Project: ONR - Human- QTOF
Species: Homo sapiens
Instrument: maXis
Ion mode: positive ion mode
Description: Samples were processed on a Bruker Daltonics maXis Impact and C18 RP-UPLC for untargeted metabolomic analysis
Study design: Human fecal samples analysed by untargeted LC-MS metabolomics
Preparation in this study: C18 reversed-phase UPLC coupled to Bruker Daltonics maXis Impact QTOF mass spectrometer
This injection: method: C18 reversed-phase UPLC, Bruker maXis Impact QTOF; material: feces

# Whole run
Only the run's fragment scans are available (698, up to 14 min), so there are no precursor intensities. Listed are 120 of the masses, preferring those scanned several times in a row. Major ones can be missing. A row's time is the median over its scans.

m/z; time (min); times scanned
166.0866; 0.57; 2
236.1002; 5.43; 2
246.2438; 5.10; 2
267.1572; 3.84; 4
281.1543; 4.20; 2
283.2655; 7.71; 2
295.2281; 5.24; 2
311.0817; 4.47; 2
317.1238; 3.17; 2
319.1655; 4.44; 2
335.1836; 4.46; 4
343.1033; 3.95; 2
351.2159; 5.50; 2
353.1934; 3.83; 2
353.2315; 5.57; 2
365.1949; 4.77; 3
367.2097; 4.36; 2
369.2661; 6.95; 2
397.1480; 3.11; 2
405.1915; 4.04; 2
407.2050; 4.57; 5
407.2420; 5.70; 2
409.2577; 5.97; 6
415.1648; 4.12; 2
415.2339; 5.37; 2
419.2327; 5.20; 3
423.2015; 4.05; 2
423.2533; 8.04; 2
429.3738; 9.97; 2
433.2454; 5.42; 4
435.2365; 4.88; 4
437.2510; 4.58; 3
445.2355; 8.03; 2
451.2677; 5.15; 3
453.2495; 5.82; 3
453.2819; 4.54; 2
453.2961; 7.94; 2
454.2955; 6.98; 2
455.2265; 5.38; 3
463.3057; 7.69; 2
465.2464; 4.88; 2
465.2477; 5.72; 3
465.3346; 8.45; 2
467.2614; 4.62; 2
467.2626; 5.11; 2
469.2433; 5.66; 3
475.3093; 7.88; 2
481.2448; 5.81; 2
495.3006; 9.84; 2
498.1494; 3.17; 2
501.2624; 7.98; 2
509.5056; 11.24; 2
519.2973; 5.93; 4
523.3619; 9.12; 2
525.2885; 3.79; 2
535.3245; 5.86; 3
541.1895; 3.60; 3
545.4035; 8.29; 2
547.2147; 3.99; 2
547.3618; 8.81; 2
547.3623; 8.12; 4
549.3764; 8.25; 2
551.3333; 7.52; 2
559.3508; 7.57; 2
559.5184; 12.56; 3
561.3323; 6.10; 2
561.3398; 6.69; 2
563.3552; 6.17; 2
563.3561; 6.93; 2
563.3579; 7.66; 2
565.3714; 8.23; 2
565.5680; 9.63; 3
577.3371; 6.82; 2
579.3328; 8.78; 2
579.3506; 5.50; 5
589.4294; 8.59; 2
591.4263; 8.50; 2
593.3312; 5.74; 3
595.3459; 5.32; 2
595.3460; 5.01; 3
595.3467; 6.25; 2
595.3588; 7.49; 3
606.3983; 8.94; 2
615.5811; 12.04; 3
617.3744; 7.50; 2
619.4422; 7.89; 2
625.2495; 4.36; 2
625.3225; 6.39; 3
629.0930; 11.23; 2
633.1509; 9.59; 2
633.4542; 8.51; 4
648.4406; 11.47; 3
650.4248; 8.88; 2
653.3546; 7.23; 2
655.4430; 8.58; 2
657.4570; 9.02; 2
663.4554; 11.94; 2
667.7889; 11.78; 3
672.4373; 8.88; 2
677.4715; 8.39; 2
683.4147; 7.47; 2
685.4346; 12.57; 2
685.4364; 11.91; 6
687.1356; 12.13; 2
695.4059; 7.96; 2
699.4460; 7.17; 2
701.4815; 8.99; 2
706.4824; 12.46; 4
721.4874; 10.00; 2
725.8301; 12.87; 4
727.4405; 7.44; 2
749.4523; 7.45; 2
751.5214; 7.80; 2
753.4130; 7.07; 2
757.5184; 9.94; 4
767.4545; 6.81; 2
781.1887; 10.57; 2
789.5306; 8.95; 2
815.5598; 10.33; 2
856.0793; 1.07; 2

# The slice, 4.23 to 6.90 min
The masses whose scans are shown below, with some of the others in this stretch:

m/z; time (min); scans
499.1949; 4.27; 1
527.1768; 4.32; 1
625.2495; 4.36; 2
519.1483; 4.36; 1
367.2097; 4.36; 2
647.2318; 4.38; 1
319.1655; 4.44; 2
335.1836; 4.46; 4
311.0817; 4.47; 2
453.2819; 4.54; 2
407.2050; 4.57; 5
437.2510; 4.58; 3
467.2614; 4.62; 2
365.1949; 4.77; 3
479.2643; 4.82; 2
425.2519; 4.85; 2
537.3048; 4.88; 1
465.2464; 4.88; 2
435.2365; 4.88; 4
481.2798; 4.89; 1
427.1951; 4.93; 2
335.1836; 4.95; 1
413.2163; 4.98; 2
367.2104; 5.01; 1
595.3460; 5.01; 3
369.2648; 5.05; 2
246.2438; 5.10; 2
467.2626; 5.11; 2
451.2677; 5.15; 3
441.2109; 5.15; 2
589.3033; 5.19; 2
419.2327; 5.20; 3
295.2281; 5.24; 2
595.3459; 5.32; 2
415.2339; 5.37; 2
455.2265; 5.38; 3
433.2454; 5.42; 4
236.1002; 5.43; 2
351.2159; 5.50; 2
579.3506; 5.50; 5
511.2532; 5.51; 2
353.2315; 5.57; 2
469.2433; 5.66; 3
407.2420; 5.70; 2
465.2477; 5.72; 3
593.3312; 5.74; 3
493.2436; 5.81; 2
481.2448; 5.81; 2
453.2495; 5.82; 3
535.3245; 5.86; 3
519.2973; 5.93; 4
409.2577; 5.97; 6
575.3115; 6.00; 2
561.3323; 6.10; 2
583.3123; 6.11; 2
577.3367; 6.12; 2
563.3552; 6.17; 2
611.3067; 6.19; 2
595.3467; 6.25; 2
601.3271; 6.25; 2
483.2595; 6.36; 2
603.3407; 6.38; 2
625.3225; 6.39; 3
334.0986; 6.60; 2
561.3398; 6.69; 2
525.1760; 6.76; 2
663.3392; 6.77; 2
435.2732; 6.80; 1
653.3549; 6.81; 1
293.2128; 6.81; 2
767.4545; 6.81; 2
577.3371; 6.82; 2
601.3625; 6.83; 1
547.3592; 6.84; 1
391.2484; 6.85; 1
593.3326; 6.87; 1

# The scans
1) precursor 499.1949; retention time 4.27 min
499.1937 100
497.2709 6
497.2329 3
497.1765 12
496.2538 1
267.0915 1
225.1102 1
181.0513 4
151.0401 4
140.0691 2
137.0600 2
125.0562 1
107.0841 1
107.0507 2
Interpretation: Tentative composition C25H32NaO9+. This ion alone may not settle the call.

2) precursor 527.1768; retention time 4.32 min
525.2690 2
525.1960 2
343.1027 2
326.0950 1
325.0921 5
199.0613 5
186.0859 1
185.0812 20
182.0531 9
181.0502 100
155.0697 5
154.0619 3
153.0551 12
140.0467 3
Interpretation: Tentatively COc1cc(C(=O)OCC2OC(Oc3cc(OC)c(OC)c(OC)c3)C(O)C(O)C2O)cc(OC)c1O or a related isomer (C24H30O13, [M+H]+). Class: Tannins.
Peaks:
153.0551 = C8H9O3+
181.0502 = C9H9O4+
185.0812 = C9H13O4+
199.0613 = C9H11O5+
325.0921 = C15H17O8+
Chance of each structure for C24H30O13 [M+H]+:
0.12 COc1cc(C(=O)OCC2OC(Oc3cc(OC)c(OC)c(OC)c3)C(O)C(O)C2O)cc(OC)c1O
0.04 COc1cc(OC)c(OC2OC(COC(=O)c3cc(OC)c(O)c(OC)c3)C(O)C(O)C2O)c(OC)c1 (in silico)
0.84 not listed

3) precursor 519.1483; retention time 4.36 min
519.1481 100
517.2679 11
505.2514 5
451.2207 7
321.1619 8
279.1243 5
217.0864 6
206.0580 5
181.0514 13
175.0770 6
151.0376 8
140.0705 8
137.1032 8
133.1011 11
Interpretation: The ion is C23H28NaO12+. This ion alone may not settle the call.

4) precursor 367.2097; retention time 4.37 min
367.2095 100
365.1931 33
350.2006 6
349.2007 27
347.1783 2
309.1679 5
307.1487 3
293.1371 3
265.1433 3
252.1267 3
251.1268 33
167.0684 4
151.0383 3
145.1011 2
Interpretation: Tentative composition C18H32NaO6+.
Peaks:
145.1011 = C11H13+
167.0684 = C7H12NaO3+
251.1268 = C12H20NaO4+
293.1371 = C14H22NaO5+ (C4H10O lost)
309.1679 = C15H26NaO5+ (C3H6O lost)
349.2007 = C18H30NaO5+ (H2O lost)
367.2095 = precursor

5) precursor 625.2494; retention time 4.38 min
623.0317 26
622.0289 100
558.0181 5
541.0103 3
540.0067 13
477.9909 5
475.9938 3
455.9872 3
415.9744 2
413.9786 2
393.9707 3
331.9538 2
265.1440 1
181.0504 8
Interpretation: Tentative composition C30H41O14+. A better scan would help confirm this. Much of the strong signal is not assigned to this ion.

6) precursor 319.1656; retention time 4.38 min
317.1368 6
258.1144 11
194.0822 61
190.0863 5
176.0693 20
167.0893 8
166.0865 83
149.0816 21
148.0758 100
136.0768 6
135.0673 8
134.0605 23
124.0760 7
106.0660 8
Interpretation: C17H23N2O4+; most likely C17H22N2O4 as [M+H]+. No structure assigned.
Peaks:
106.0660 = C7H8N+
124.0760 = C7H10NO+
134.0605 = C8H8NO+
136.0768 = C8H10NO+
148.0758 = C9H10NO+
166.0865 = C9H12NO2+
190.0863 = C11H12NO2+
194.0822 = C10H12NO3+
258.1144 = C15H16NO3+ (C2H7NO lost)

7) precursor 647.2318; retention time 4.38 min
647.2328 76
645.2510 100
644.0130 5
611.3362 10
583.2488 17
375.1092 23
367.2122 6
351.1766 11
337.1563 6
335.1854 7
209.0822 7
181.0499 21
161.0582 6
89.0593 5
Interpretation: Tentative composition C30H40NaO14+. This ion alone may not settle the call.

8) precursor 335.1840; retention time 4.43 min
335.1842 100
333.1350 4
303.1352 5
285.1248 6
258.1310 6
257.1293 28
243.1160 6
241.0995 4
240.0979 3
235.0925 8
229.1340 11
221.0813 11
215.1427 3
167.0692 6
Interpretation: Tentative composition C17H28NaO5+. A better scan would help confirm this.

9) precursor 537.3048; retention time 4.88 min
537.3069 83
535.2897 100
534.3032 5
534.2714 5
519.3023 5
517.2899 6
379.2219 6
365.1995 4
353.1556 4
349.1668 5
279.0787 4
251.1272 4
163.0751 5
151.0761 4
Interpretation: Tentative composition C27H46NaO9+.

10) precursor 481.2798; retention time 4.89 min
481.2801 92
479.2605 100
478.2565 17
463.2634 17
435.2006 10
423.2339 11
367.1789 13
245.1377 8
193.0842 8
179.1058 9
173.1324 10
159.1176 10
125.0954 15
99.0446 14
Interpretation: Tentative composition C26H41O8+. A better scan would help confirm this.

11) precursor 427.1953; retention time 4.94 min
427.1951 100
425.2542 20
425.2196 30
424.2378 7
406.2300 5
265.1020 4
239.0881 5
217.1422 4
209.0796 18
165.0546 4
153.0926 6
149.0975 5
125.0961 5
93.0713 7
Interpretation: By mass alone: 153.0926 C9H13O2+, 149.0975 C10H13O+, 93.0713 C7H9+.

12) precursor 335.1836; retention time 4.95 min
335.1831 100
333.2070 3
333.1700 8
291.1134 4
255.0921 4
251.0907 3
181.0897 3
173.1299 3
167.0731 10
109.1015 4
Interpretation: C17H28NaO5+; most likely C17H28O5 as [M+Na]+. No structure assigned.

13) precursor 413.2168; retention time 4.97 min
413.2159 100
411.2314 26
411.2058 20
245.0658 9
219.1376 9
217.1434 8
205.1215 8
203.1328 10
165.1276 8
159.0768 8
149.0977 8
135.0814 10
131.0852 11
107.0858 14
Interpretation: By mass alone: 159.0768 C6H11N2O3+, 149.0977 C10H13O+, 135.0814 C9H11O+, 107.0858 C8H11+.

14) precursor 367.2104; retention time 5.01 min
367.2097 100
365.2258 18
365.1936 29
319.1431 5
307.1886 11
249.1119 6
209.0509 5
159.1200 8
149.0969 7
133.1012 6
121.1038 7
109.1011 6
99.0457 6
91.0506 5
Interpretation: The ion is C18H32NaO6+. A better scan would help confirm this.

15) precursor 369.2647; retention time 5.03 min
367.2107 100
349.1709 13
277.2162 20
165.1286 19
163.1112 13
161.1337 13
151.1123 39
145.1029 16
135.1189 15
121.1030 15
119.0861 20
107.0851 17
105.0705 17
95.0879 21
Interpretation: By mass alone: 165.1286 C11H17O+, 161.1337 C12H17+, 119.0861 C9H11+, 105.0705 C8H9+.

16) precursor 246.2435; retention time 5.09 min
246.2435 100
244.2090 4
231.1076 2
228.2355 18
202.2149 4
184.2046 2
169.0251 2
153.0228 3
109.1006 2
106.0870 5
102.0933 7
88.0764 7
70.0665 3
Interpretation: The ion is C14H32NO2+. A better scan would help confirm this.

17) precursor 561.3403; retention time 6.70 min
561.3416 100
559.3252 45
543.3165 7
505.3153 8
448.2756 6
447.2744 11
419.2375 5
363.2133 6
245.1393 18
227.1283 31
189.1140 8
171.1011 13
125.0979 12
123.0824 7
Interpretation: No confident match or formula.

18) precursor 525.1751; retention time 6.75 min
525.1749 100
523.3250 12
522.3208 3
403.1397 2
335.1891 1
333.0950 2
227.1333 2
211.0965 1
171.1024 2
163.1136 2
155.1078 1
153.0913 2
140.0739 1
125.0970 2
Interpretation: By mass alone: 155.1078 C9H15O2+, 125.0970 C8H13O+.

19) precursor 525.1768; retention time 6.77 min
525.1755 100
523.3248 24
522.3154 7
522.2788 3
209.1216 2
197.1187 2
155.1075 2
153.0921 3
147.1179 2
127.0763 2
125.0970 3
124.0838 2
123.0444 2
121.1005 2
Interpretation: By mass alone: 147.1179 C11H15+, 127.0763 C7H11O2+, 125.0970 C8H13O+.

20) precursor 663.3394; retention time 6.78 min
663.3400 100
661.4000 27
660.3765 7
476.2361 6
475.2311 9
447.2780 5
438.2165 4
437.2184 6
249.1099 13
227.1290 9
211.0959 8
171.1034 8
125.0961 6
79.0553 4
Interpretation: By mass alone: 79.0553 C6H7+.

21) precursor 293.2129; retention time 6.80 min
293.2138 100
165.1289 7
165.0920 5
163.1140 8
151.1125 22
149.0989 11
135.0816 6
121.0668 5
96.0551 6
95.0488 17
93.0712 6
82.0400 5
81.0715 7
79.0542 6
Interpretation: Tentative composition C18H29O3+.
Peaks:
79.0542 = C6H7+
93.0712 = C7H9+
95.0488 = C6H7O+
135.0816 = C9H11O+
151.1125 = C10H15O+
165.0920 = C10H13O2+
165.1289 = C11H17O+
293.2138 = precursor

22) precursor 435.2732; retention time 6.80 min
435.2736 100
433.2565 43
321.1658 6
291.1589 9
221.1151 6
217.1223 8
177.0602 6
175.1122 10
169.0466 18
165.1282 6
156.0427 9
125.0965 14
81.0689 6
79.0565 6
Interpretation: Tentative composition C23H40NaO6+.

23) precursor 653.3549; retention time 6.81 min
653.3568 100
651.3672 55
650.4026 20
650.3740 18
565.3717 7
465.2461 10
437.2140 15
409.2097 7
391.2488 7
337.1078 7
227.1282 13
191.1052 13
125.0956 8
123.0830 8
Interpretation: Tentative composition C32H54NaO12+. This ion alone may not settle the call.
Peaks:
191.1052 = C10H16NaO2+
227.1282 = C12H19O4+
409.2097 = C18H33O10+
437.2140 = C21H34NaO8+
465.2461 = C23H38NaO8+
565.3717 = C30H54NaO8+ (C2O4 lost)
653.3568 = precursor

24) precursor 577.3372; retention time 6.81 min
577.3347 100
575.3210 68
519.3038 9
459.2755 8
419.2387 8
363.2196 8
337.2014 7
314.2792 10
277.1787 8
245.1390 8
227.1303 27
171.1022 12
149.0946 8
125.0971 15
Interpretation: By mass alone: 125.0971 C8H13O+.

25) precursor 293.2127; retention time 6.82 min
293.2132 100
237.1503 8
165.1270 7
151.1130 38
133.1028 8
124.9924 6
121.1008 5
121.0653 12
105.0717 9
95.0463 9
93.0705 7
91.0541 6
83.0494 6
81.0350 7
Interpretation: Tentative composition C18H29O3+.
Peaks:
83.0494 = C5H7O+
91.0541 = C7H7+
93.0705 = C7H9+
121.0653 = C8H9O+
121.1008 = C9H13+
133.1028 = C10H13+
151.1130 = C10H15O+
237.1503 = C14H21O3+ (C4H8 lost)
293.2132 = precursor

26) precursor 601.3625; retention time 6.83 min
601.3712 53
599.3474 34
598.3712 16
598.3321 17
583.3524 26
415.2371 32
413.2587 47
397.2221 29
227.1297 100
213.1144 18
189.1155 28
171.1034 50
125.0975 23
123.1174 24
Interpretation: Precursor loses H2O to 583.3524. By mass alone: 125.0975 C8H13O+, 123.1174 C9H15+.

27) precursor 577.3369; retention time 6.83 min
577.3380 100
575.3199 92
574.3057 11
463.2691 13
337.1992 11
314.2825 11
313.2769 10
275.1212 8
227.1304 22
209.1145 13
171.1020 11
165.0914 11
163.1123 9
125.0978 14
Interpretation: No confident match or formula.

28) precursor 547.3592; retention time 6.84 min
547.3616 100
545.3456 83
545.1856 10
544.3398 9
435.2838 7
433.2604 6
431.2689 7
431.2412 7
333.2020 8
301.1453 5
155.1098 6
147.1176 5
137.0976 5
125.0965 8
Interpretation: Tentative composition C30H52NaO7+. A better scan would help confirm this.

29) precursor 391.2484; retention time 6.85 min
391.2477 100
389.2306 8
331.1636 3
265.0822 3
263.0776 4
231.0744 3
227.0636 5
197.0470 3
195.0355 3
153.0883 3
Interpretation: Tentative composition C21H36NaO5+. A better scan would help confirm this.

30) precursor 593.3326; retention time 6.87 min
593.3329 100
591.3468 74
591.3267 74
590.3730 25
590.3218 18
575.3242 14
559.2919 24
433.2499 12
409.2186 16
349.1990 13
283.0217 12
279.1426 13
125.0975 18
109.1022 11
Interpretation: Precursor loses H2O to 575.3242. By mass alone: 125.0975 C8H13O+, 109.1022 C8H13+.

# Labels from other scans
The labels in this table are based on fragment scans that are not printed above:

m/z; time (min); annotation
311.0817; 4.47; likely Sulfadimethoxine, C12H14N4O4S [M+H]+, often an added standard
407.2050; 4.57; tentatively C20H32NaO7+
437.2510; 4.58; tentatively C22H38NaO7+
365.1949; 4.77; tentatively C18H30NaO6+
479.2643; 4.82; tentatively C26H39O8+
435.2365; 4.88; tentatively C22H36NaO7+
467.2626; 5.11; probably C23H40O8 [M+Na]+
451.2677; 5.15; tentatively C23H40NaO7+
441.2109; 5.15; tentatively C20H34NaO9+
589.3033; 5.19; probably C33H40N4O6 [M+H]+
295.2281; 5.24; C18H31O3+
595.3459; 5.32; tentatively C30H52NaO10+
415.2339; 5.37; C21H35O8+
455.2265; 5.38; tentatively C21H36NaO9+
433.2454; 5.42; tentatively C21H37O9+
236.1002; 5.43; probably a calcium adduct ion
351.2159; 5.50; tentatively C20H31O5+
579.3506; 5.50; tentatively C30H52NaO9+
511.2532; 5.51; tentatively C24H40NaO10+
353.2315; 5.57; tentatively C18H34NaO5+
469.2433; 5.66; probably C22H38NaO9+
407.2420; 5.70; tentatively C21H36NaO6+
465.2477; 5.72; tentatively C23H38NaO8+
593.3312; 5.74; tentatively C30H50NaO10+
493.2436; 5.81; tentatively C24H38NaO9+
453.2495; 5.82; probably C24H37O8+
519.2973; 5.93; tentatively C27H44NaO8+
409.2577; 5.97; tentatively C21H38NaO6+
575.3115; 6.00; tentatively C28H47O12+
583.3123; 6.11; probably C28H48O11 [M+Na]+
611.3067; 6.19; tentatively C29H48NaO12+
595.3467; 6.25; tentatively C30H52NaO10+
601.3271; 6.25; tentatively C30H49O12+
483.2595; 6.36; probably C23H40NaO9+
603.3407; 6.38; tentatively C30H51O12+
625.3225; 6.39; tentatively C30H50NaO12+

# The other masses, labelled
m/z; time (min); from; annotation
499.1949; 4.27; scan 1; tentatively C25H32NaO9+
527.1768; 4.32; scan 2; tentatively COc1cc(C(=O)OCC2OC(Oc3cc(OC)c(OC)c(OC)c3)C(O)C(O)C2O)cc(OC)c1O or an isomer, C24H30O13 [M+H]+
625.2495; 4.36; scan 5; tentatively C30H41O14+ (the spectrum may be mixed)
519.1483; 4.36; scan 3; probably C23H28NaO12+
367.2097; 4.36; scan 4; tentatively C18H32NaO6+
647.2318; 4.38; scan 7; tentatively C30H40NaO14+
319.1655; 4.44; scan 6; probably C17H22N2O4 [M+H]+
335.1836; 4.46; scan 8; tentatively C17H28NaO5+
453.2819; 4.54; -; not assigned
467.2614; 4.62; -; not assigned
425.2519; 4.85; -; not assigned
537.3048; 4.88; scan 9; tentatively C27H46NaO9+
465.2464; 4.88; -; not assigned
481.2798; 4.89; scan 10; tentatively C26H41O8+
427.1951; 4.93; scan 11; not assigned
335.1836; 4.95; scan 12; probably C17H28O5 [M+Na]+
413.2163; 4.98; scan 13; not assigned
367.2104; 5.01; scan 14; probably C18H32NaO6+
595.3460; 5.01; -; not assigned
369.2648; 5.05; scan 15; not assigned
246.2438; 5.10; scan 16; probably C14H32NO2+
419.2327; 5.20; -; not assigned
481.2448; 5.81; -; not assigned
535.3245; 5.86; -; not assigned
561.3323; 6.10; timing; probably [M+H]+ of the molecule that gives 583.3123 (C28H48O11)
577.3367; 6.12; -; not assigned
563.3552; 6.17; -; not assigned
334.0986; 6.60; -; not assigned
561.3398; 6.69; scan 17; not assigned
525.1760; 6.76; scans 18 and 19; not assigned
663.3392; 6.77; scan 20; not assigned
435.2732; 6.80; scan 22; tentatively C23H40NaO6+
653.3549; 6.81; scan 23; tentatively C32H54NaO12+
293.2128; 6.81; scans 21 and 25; tentatively C18H29O3+
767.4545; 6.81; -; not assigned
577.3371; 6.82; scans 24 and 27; not assigned
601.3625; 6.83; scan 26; not assigned
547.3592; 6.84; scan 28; tentatively C30H52NaO7+
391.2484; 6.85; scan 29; tentatively C21H36NaO5+
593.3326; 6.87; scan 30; not assigned

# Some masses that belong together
- At 6.11 min, 2 masses probably come from one molecule, C28H48O11: 583.3123 [M+Na]+ and 561.3323 [M+H]+.